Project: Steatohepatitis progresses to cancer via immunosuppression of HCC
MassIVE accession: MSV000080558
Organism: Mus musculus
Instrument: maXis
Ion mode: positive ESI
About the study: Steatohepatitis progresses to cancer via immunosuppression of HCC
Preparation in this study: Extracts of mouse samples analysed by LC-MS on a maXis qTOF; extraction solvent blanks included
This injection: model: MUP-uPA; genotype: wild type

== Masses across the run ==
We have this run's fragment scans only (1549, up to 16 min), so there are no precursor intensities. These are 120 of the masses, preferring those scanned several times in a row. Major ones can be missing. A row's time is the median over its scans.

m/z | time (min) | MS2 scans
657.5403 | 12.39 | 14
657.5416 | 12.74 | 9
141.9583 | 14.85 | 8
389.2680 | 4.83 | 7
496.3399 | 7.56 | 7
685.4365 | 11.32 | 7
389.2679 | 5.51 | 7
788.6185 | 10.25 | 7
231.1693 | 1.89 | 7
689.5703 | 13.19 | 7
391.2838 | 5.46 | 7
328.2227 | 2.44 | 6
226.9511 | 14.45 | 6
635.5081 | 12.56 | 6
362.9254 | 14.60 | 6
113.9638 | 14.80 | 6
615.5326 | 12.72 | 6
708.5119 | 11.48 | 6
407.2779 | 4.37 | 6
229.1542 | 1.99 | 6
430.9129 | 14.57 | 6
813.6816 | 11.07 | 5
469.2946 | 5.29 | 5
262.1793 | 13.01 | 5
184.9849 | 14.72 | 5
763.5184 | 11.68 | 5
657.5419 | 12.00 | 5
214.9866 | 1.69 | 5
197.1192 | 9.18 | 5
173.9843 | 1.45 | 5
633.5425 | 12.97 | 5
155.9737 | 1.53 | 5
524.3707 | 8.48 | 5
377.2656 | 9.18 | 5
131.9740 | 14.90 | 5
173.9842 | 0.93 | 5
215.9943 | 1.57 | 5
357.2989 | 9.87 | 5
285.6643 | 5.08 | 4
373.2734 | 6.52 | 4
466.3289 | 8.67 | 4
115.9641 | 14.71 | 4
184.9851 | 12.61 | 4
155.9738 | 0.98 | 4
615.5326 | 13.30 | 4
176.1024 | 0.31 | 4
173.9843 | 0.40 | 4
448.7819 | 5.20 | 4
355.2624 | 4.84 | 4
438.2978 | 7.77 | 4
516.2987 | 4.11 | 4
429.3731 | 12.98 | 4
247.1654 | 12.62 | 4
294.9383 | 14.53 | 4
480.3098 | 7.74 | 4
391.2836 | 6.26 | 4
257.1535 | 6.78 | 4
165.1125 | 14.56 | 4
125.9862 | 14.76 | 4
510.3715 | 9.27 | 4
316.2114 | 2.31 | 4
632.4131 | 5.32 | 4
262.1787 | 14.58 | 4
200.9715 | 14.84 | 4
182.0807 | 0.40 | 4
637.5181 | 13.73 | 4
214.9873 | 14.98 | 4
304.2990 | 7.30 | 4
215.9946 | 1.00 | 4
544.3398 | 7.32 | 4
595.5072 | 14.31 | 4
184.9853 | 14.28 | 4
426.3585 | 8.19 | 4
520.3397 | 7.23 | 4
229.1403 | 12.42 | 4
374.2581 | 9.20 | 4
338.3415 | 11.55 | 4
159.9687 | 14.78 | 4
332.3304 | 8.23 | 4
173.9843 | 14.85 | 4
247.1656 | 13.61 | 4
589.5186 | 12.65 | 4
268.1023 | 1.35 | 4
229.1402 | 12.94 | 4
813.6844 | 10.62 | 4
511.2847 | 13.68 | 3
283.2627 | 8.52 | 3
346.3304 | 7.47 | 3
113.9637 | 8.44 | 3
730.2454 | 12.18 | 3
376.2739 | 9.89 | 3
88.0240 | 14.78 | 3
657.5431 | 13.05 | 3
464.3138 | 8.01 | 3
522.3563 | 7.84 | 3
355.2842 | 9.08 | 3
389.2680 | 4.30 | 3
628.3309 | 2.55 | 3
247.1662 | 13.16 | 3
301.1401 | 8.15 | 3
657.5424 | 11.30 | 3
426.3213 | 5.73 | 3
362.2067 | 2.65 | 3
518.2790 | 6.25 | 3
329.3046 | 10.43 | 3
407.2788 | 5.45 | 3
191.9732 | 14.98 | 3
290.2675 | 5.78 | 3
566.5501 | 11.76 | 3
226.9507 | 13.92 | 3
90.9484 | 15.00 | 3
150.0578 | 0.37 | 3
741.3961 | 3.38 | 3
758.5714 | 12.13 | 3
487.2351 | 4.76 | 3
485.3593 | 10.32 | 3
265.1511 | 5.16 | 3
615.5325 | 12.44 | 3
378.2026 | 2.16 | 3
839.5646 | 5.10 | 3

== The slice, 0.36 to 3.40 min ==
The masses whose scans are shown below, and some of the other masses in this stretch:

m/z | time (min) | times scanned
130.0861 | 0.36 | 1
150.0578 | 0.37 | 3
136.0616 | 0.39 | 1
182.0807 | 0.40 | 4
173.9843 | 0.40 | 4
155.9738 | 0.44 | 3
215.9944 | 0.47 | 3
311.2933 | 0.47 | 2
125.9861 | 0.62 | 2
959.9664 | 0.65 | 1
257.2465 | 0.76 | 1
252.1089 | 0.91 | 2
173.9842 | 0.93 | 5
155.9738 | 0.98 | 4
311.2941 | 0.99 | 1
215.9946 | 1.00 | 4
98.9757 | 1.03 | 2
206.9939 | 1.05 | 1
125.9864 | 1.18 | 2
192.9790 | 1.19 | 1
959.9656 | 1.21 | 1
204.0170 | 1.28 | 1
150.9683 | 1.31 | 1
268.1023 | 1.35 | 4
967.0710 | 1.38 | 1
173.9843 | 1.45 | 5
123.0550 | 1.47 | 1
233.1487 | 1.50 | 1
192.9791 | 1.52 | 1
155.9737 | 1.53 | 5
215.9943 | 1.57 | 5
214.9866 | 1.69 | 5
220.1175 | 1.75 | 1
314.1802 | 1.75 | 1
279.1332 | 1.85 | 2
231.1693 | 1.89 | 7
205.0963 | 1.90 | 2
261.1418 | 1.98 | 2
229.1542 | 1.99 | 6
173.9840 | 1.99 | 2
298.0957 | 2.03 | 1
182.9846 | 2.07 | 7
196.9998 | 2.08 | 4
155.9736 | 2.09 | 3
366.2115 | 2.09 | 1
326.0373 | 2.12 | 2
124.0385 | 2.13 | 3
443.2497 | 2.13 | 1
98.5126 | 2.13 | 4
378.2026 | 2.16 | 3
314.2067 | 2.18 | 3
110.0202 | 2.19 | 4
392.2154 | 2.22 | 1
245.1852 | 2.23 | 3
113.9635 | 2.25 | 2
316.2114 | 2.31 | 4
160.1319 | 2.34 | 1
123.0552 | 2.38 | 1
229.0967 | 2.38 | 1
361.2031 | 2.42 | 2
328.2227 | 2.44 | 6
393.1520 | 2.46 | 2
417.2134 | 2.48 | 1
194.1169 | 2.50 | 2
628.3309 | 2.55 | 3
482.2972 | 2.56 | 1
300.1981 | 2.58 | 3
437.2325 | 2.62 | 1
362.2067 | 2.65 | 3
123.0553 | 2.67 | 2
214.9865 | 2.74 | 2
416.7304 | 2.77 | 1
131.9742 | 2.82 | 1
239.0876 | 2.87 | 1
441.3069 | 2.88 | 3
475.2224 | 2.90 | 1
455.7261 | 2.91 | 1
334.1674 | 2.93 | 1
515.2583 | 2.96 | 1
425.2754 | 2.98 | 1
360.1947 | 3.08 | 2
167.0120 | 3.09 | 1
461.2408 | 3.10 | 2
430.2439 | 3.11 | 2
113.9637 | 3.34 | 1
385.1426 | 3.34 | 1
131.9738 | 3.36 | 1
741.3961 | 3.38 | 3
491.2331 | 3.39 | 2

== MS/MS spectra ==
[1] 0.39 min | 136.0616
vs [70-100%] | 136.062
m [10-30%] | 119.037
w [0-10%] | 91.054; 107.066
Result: Tentative composition C5H6N5+.

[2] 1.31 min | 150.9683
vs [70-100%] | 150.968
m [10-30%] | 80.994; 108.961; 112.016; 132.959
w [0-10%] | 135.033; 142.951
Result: Reads as inorganic or metal-containing ion. This scan alone may not settle the call. Estimated probability 0.71.

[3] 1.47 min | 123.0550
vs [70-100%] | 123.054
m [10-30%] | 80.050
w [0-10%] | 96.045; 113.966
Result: C6H7N2O+; most likely C6H6N2O as [M+H]+. No structure assigned. Estimated probability 0.98.
Fragment ions:
- 80.050 C5H6N+ loss of HNCO
- 96.045 C5H6NO+ loss of HCN
- 123.054 C6H7N2O+ precursor
Candidates for C6H6N2O [M+H]+, with the chance of each:
- Nicotinamide, NC(=O)c1cccnc1 (48%)
- Isonicotinamide, NC(=O)c1ccncc1 (24%)
- 4H-pyrrolo[1,2-e][1,2,5]oxadiazine, C1=NOc2cccn2C1 (4%)
- none of these (24%)

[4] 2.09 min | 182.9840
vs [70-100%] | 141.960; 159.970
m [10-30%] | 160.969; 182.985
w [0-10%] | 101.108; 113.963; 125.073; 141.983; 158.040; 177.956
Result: Reads as inorganic or metal-containing ion. Estimated probability 0.80.

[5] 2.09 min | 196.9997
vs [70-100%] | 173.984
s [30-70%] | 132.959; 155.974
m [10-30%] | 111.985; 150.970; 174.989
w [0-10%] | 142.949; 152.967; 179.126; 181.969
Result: Reads as inorganic or metal-containing ion. Estimated probability 0.80.

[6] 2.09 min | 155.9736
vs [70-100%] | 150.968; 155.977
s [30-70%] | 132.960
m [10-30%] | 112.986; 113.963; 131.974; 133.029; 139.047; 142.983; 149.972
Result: Reads as inorganic or metal-containing ion. Estimated probability 0.80.

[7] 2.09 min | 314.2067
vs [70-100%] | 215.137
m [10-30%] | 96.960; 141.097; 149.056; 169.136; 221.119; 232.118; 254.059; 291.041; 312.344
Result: Unknown.

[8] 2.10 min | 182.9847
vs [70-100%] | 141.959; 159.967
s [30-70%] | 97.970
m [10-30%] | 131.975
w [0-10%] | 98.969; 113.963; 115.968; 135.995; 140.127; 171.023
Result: Reads as inorganic or metal-containing ion. Estimated probability 0.80.

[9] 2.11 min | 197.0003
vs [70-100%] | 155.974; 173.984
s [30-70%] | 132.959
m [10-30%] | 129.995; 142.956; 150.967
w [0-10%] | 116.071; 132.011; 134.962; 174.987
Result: Reads as inorganic or metal-containing ion. Estimated probability 0.80.

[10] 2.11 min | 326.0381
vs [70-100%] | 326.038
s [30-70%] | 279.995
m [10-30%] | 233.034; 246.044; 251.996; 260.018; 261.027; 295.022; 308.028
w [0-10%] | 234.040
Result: [M+H]+ of C11H11N5O3S2, probably Urothion, CSc1c(C(O)CO)sc2nc3nc(N)[nH]c(=O)c3nc12.

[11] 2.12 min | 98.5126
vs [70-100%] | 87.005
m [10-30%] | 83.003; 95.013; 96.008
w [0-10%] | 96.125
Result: Not annotated.

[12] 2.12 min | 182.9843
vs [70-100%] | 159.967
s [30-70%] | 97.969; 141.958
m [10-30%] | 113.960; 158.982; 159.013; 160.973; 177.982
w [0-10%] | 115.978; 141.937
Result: Reads as inorganic or metal-containing ion. Estimated probability 0.80.

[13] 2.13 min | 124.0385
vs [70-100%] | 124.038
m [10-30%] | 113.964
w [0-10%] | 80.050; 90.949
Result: Tentative composition C6H6NO2+.

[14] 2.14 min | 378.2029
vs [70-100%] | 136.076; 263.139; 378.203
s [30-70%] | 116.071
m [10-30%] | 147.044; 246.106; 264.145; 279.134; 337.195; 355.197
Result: [M+H]+ of C19H27N3O5; a weak lead is Val-Tyr-Pro, CC(C)C(N)C(=O)NC(Cc1ccc(O)cc1)C(=O)N1CCCC1C(=O)O or something close to it. Estimated probability 0.52. Likely class: Carboxylic acids and derivatives.
Fragment ions:
- 116.071 C5H10NO2+
- 136.076 C8H10NO+
- 147.044 C9H7O2+
- 246.106 C9H16N3O5+
- 263.139 C14H19N2O3+
- 279.134 C14H19N2O4+ loss of C5H9NO
- 378.203 C19H28N3O5+ precursor
Candidates for C19H27N3O5 [M+H]+, with the chance of each:
- Val-Tyr-Pro, CC(C)C(N)C(=O)NC(Cc1ccc(O)cc1)C(=O)N1CCCC1C(=O)O (13%)
- NCCCCC(=O)NC(Cc1ccc(O)cc1)C(=O)N1CCCC1C(=O)O (in silico) (11%)
- Tyr-Val-Pro, CC(C)C(NC(=O)C(N)Cc1ccc(O)cc1)C(=O)N1CCCC1C(=O)O (7%)
- none of these (69%)

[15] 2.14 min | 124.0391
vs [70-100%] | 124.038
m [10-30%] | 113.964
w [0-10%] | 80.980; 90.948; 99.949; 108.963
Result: Tentative composition C6H6NO2+.

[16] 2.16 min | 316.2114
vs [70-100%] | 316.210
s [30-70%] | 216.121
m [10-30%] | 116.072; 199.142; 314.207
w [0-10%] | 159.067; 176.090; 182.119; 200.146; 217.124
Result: C16H30NO5+; most likely C16H29NO5 as [M+H]+. No structure assigned. Estimated probability 0.75.
Fragment ions:
- 116.072 C5H10NO2+
- 176.090 C7H14NO4+
- 182.119 C10H16NO2+
- 216.121 C10H18NO4+
- 316.210 C16H30NO5+ precursor
Candidates for C16H29NO5 [M+H]+, with the chance of each:
- COC(=O)CCC(=O)OCCN1C(C)(C)CC(O)CC1(C)C (43%)
- C=C(CC(=O)OC)OOCCN1C(C)(C)CC(O)CC1(C)C (9%)
- COC(=O)CCC(=O)OCCN1C(C)(C)CCC(O)C1(C)C (3%)
- none of these (45%)

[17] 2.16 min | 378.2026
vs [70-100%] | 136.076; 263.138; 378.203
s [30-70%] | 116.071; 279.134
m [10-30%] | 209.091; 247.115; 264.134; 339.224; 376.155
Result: Tentative composition C19H28N3O5+. This scan alone may not settle the call. Estimated probability 0.71.
Fragment ions:
- 116.071 C5H10NO2+
- 136.076 C8H10NO+
- 209.091 C10H13N2O3+
- 263.138 C14H19N2O3+
- 264.134 C13H18N3O3+
- 279.134 C14H19N2O4+ loss of C5H9NO
- 378.203 C19H28N3O5+ precursor
Candidates for C19H27N3O5 [M+H]+, with the chance of each:
- Val-Tyr-Pro, CC(C)C(N)C(=O)NC(Cc1ccc(O)cc1)C(=O)N1CCCC1C(=O)O (24%)
- Tyr-Val-Pro, CC(C)C(NC(=O)C(N)Cc1ccc(O)cc1)C(=O)N1CCCC1C(=O)O (3%)
- none of these (73%)

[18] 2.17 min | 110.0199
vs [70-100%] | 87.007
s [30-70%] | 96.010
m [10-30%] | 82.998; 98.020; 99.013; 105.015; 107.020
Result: Reads as inorganic or metal-containing ion. This scan alone may not settle the call. Estimated probability 0.80.

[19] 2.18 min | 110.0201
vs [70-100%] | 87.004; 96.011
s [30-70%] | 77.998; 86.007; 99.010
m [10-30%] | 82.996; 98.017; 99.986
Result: Reads as inorganic or metal-containing ion. This scan alone may not settle the call. Estimated probability 0.80.

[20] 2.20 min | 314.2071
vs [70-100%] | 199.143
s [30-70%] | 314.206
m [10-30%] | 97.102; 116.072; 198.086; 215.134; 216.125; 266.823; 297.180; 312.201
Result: Tentative composition C15H28N3O4+. Estimated probability 0.57.
Fragment ions:
- 97.102 C7H13+
- 116.072 C5H10NO2+
- 198.086 C8H12N3O3+
- 199.143 C10H19N2O2+
- 216.125 C10H18NO4+ loss of C5H10N2
- 297.180 C15H25N2O4+ loss of NH3

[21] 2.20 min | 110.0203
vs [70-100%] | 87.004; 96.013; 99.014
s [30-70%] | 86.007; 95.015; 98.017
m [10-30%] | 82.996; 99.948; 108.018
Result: Reads as inorganic or metal-containing ion. This scan alone may not settle the call. Estimated probability 0.80.

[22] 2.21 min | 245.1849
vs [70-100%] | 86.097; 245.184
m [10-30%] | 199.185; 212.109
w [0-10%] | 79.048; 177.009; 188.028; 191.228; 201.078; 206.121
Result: Tentative composition C12H25N2O3+. Estimated probability 0.66. Likely class: Carboxylic acids and derivatives.
Fragment ions:
- 86.097 C5H12N+
- 245.184 C12H25N2O3+ precursor
Candidates for C12H24N2O3 [M+H]+, with the chance of each:
- H-Leu-Ile-OH, CCC(C)C(NC(=O)C(N)CC(C)C)C(=O)O (5%)
- Leucylleucine, CC(C)CC(N)C(=O)NC(CC(C)C)C(=O)O (5%)
- none of these (90%)

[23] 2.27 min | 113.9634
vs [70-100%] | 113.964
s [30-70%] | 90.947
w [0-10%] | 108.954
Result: Reads as iron adduct ion (FeC2H4NO+). This scan alone may not settle the call. Estimated probability 0.94.

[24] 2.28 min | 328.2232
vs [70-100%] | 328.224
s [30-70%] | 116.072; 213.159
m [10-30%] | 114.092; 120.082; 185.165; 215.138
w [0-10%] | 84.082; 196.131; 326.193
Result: Tentative composition C16H30N3O4+. Estimated probability 0.80.
Fragment ions:
- 84.082 C5H10N+
- 114.092 C6H12NO+
- 116.072 C5H10NO2+
- 120.082 C8H10N+
- 185.165 C10H21N2O+
- 196.131 C11H18NO2+
- 213.159 C11H21N2O2+
- 215.138 C10H19N2O3+
- 328.224 C16H30N3O4+ precursor
Candidates for C16H29N3O4 [M+H]+, with the chance of each:
- Ile-Val-Pro, CCC(C)C(N)C(=O)NC(C(=O)N1CCCC1C(=O)O)C(C)C (19%)
- Leu-Val-Pro, CC(C)CC(N)C(=O)NC(C(=O)N1CCCC1C(=O)O)C(C)C (11%)
- Val-Leu-Pro, CC(C)CC(NC(=O)C(N)C(C)C)C(=O)N1CCCC1C(=O)O (5%)
- CCCCC(=O)NC(CCCCN)C(=O)N1CCCC1C(=O)O (in silico) (3%)
- none of these (62%)

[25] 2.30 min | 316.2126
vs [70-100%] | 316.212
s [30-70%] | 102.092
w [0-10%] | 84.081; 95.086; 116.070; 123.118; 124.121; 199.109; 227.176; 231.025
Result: The ion is C16H30NO5+. This scan alone may not settle the call.

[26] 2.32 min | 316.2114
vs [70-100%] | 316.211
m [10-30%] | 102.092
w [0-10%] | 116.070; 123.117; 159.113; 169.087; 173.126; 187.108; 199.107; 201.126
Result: C16H30NO5+; most likely C16H29NO5 as [M+H]+. No structure assigned. This scan alone may not settle the call. Estimated probability 0.85.
Fragment ions:
- 102.092 C5H12NO+
- 116.070 C5H10NO2+
- 123.117 C9H15+
- 169.087 C9H13O3+
- 201.126 C14H17O+
- 316.211 C16H30NO5+ precursor
Candidates for C16H29NO5 [M+H]+, with the chance of each:
- COC(=O)CCC(=O)OCCN1C(C)(C)CC(O)CC1(C)C (9%)
- CC1(C)CC(OC(=O)CCCC(=O)O)CC(C)(C)N1CCO (in silico) (3%)
- none of these (88%)

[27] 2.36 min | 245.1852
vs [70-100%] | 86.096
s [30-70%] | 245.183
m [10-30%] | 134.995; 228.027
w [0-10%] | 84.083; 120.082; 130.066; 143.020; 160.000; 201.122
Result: C12H25N2O3+; most likely C12H24N2O3 as [M+H]+. No structure assigned. Estimated probability 0.88. Likely class: Carboxylic acids and derivatives.
Fragment ions:
- 86.096 C5H12N+
- 120.082 C8H10N+
- 130.066 C9H8N+
- 201.122 C9H17N2O3+ loss of C3H8
- 245.183 C12H25N2O3+ precursor
Candidates for C12H24N2O3 [M+H]+, with the chance of each:
- Leucylleucine, CC(C)CC(N)C(=O)NC(CC(C)C)C(=O)O (8%)
- H-Leu-Ile-OH, CCC(C)C(NC(=O)C(N)CC(C)C)C(=O)O (5%)
- none of these (87%)

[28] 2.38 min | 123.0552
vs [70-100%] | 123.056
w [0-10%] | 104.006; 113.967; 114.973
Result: Tentative composition C6H7N2O+.

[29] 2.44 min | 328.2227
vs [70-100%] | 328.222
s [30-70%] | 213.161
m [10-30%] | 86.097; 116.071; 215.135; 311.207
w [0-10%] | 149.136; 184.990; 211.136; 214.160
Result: Tentative composition C16H30N3O4+. Estimated probability 0.57.
Fragment ions:
- 86.097 C5H12N+
- 116.071 C5H10NO2+
- 213.161 C11H21N2O2+
- 214.160 C15H20N+
- 328.222 C16H30N3O4+ precursor
Candidates for C16H29N3O4 [M+H]+, with the chance of each:
- Leu-Val-Pro, CC(C)CC(N)C(=O)NC(C(=O)N1CCCC1C(=O)O)C(C)C (15%)
- Ile-Val-Pro, CCC(C)C(N)C(=O)NC(C(=O)N1CCCC1C(=O)O)C(C)C (11%)
- Val-Leu-Pro, CC(C)CC(NC(=O)C(N)C(C)C)C(=O)N1CCCC1C(=O)O (6%)
- none of these (68%)

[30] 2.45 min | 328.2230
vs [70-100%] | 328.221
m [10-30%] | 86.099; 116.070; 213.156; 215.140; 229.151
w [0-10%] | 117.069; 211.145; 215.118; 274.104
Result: The ion is C16H30N3O4+. This scan alone may not settle the call.

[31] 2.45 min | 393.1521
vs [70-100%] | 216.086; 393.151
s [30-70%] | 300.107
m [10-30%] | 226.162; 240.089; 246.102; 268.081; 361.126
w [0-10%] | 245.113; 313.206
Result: [M+H]+ of C16H20N6O6; best candidate, uncertain: COC(=O)NC(C(=O)OC)C(O)Cc1c(C)nc2n(C)c3nc[nH]c3c(=O)n12. This scan alone may not settle the call. Estimated probability 0.61.
Fragment ions:
- 300.107 C14H14N5O3+ loss of C2H7NO3
- 361.126 C15H17N6O5+ loss of CH4O
- 393.151 C16H21N6O6+ precursor
Candidates for C16H20N6O6 [M+H]+, with the chance of each:
- COC(=O)NC(C(=O)OC)C(O)Cc1c(C)nc2n(C)c3nc[nH]c3c(=O)n12 (61%)
- none of these (39%)

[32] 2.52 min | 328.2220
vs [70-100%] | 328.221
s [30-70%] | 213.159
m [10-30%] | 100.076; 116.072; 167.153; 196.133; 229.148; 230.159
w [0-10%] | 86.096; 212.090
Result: The ion is C16H30N3O4+. This scan alone may not settle the call. Estimated probability 0.92.
Fragment ions:
- 86.096 C5H12N+
- 100.076 C5H10NO+
- 116.072 C5H10NO2+
- 167.153 C10H19N2+
- 196.133 C11H18NO2+
- 212.090 C10H14NO4+
- 213.159 C11H21N2O2+
- 328.221 C16H30N3O4+ precursor
Candidates for C16H29N3O4 [M+H]+, with the chance of each:
- Val-Ile-Pro, CCC(C)C(NC(=O)C(N)C(C)C)C(=O)N1CCCC1C(=O)O (13%)
- Val-Leu-Pro, CC(C)CC(NC(=O)C(N)C(C)C)C(=O)N1CCCC1C(=O)O (9%)
- Leu-Val-Pro, CC(C)CC(N)C(=O)NC(C(=O)N1CCCC1C(=O)O)C(C)C (8%)
- Ile-Val-Pro, CCC(C)C(N)C(=O)NC(C(=O)N1CCCC1C(=O)O)C(C)C (7%)
- none of these (63%)

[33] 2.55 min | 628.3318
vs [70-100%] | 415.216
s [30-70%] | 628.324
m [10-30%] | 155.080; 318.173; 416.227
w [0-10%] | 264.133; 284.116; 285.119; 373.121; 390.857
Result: C27H46N7O10+; most likely C27H45N7O10 as [M+H]+. No structure assigned. This scan alone may not settle the call. Estimated probability 0.92.
Fragment ions:
- 264.133 C13H18N3O3+
- 373.121 C15H21N2O9+
- 628.324 C27H46N7O10+ precursor

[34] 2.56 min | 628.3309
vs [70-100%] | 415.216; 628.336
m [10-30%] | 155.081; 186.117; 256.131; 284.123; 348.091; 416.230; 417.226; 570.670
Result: C27H46N7O10+; most likely C27H45N7O10 as [M+H]+. No structure assigned. This scan alone may not settle the call. Estimated probability 0.92.
Fragment ions:
- 155.081 C7H11N2O2+
- 628.336 C27H46N7O10+ precursor

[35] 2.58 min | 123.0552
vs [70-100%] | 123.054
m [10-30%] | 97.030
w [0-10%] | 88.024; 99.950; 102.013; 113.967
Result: Tentative composition C6H7N2O+.

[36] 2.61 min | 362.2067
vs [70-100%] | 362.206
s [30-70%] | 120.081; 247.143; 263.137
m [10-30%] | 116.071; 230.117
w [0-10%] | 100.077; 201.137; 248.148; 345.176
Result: [M+H]+ of C19H27N3O4; a weak lead is Val-Phe-Pro, CC(C)C(N)C(=O)NC(Cc1ccccc1)C(=O)N1CCCC1C(=O)O or something close to it. Estimated probability 0.51. Likely class: Carboxylic acids and derivatives.
Fragment ions:
- 116.071 C5H10NO2+
- 120.081 C8H10N+
- 201.137 C13H17N2+
- 230.117 C14H16NO2+
- 247.143 C14H19N2O2+
- 263.137 C14H19N2O3+ loss of C5H9NO
- 362.206 C19H28N3O4+ precursor

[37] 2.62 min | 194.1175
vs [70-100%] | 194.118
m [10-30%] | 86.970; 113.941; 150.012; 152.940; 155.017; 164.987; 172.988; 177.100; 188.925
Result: Tentative composition C11H16NO2+. This scan alone may not settle the call.

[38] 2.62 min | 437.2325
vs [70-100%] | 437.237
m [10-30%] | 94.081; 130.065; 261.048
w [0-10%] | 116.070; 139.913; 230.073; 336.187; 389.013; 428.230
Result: Tentative composition C18H38NaO10+. Another ion of the same compound would help confirm this.

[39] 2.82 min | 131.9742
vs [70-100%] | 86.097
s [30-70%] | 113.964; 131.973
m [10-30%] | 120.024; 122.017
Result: Reads as inorganic or metal-containing ion. This scan alone may not settle the call. Estimated probability 0.77.

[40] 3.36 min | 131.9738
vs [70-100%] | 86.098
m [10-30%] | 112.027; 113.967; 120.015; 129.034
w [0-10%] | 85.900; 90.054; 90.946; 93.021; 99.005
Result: Reads as iron adduct ion (FeC2H6NO2+). Estimated probability 0.95.

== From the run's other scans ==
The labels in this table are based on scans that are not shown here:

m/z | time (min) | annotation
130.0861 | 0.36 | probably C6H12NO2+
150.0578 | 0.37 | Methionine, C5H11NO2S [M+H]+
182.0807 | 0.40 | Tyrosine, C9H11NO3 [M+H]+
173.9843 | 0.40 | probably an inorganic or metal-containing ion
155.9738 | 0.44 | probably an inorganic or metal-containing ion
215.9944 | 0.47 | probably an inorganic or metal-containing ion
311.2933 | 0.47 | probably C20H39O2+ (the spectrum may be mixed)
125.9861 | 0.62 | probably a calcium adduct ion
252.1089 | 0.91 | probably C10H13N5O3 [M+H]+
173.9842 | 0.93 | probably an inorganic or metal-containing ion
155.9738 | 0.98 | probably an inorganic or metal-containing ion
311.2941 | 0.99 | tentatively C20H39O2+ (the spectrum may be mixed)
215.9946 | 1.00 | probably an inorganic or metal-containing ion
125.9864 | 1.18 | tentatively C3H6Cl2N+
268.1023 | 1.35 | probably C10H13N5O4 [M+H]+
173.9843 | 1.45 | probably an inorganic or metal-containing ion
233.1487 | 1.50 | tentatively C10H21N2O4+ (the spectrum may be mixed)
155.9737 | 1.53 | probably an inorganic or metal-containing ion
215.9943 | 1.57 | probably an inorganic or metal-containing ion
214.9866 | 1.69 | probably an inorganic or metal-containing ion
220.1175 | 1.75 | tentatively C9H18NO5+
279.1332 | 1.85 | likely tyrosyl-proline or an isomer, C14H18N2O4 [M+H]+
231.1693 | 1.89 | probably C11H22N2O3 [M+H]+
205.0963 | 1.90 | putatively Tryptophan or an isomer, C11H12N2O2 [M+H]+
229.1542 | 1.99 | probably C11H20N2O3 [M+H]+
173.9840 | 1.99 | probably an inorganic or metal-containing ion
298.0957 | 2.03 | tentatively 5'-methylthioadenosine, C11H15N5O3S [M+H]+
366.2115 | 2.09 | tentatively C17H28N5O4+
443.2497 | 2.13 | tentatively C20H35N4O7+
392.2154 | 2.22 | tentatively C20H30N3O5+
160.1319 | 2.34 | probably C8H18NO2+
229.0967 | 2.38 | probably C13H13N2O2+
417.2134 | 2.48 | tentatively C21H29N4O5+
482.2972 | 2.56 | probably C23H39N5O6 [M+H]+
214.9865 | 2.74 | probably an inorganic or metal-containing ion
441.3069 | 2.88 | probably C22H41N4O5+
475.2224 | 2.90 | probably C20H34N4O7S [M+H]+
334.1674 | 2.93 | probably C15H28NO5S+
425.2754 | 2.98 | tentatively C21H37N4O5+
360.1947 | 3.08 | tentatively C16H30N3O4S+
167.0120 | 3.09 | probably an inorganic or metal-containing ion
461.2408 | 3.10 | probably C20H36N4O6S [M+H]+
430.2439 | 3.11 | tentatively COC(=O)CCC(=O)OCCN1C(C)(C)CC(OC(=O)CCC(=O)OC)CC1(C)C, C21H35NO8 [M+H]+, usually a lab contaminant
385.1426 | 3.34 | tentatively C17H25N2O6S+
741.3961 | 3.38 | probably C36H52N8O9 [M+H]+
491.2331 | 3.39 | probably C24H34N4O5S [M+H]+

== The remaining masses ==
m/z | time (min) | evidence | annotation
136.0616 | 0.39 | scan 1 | tentatively C5H6N5+
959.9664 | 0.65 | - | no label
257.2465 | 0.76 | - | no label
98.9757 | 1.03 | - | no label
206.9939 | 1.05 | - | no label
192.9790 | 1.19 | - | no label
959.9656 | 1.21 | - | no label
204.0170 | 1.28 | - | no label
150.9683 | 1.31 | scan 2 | probably an inorganic or metal-containing ion
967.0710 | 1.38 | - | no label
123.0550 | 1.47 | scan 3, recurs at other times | probably C6H6N2O [M+H]+ (perhaps background, or a peak's tail)
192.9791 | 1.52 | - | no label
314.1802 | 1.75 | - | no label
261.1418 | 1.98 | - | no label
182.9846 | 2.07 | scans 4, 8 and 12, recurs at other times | probably an inorganic or metal-containing ion (perhaps background, or a peak's tail)
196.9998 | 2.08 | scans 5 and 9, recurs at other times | probably an inorganic or metal-containing ion (perhaps background, or a peak's tail)
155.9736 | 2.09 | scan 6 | probably an inorganic or metal-containing ion
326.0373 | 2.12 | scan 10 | likely Urothion, C11H11N5O3S2 [M+H]+
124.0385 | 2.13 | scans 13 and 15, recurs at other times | tentatively C6H6NO2+ (perhaps background, or a peak's tail)
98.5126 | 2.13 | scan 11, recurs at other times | no label (perhaps background, or a peak's tail)
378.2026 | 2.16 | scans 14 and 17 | tentatively Val-Tyr-Pro or an isomer, C19H27N3O5 [M+H]+
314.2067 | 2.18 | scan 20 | tentatively C15H28N3O4+
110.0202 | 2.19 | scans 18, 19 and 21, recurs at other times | probably an inorganic or metal-containing ion (perhaps background, or a peak's tail)
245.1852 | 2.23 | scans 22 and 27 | probably C12H24N2O3 [M+H]+
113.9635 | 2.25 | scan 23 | probably an iron adduct ion
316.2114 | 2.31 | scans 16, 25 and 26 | probably C16H29NO5 [M+H]+
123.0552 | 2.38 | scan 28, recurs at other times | tentatively C6H7N2O+ (perhaps background, or a peak's tail)
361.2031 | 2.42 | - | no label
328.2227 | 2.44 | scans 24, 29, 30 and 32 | tentatively C16H30N3O4+
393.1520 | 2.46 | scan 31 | tentatively COC(=O)NC(C(=O)OC)C(O)Cc1c(C)nc2n(C)c3nc[nH]c3c(=O)n12, C16H20N6O6 [M+H]+
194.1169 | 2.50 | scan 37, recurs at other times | tentatively C11H16NO2+ (perhaps background, or a peak's tail)
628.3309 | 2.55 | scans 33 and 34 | probably C27H45N7O10 [M+H]+
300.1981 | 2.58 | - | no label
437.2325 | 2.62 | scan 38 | tentatively C18H38NaO10+
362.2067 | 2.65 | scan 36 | tentatively Val-Phe-Pro or an isomer, C19H27N3O4 [M+H]+
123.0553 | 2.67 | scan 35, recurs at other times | tentatively C6H7N2O+ (perhaps background, or a peak's tail)
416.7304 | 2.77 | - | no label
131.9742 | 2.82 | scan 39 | probably an inorganic or metal-containing ion
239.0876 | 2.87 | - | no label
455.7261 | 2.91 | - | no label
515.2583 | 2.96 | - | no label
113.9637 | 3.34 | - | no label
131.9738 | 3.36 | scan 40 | probably an iron adduct ion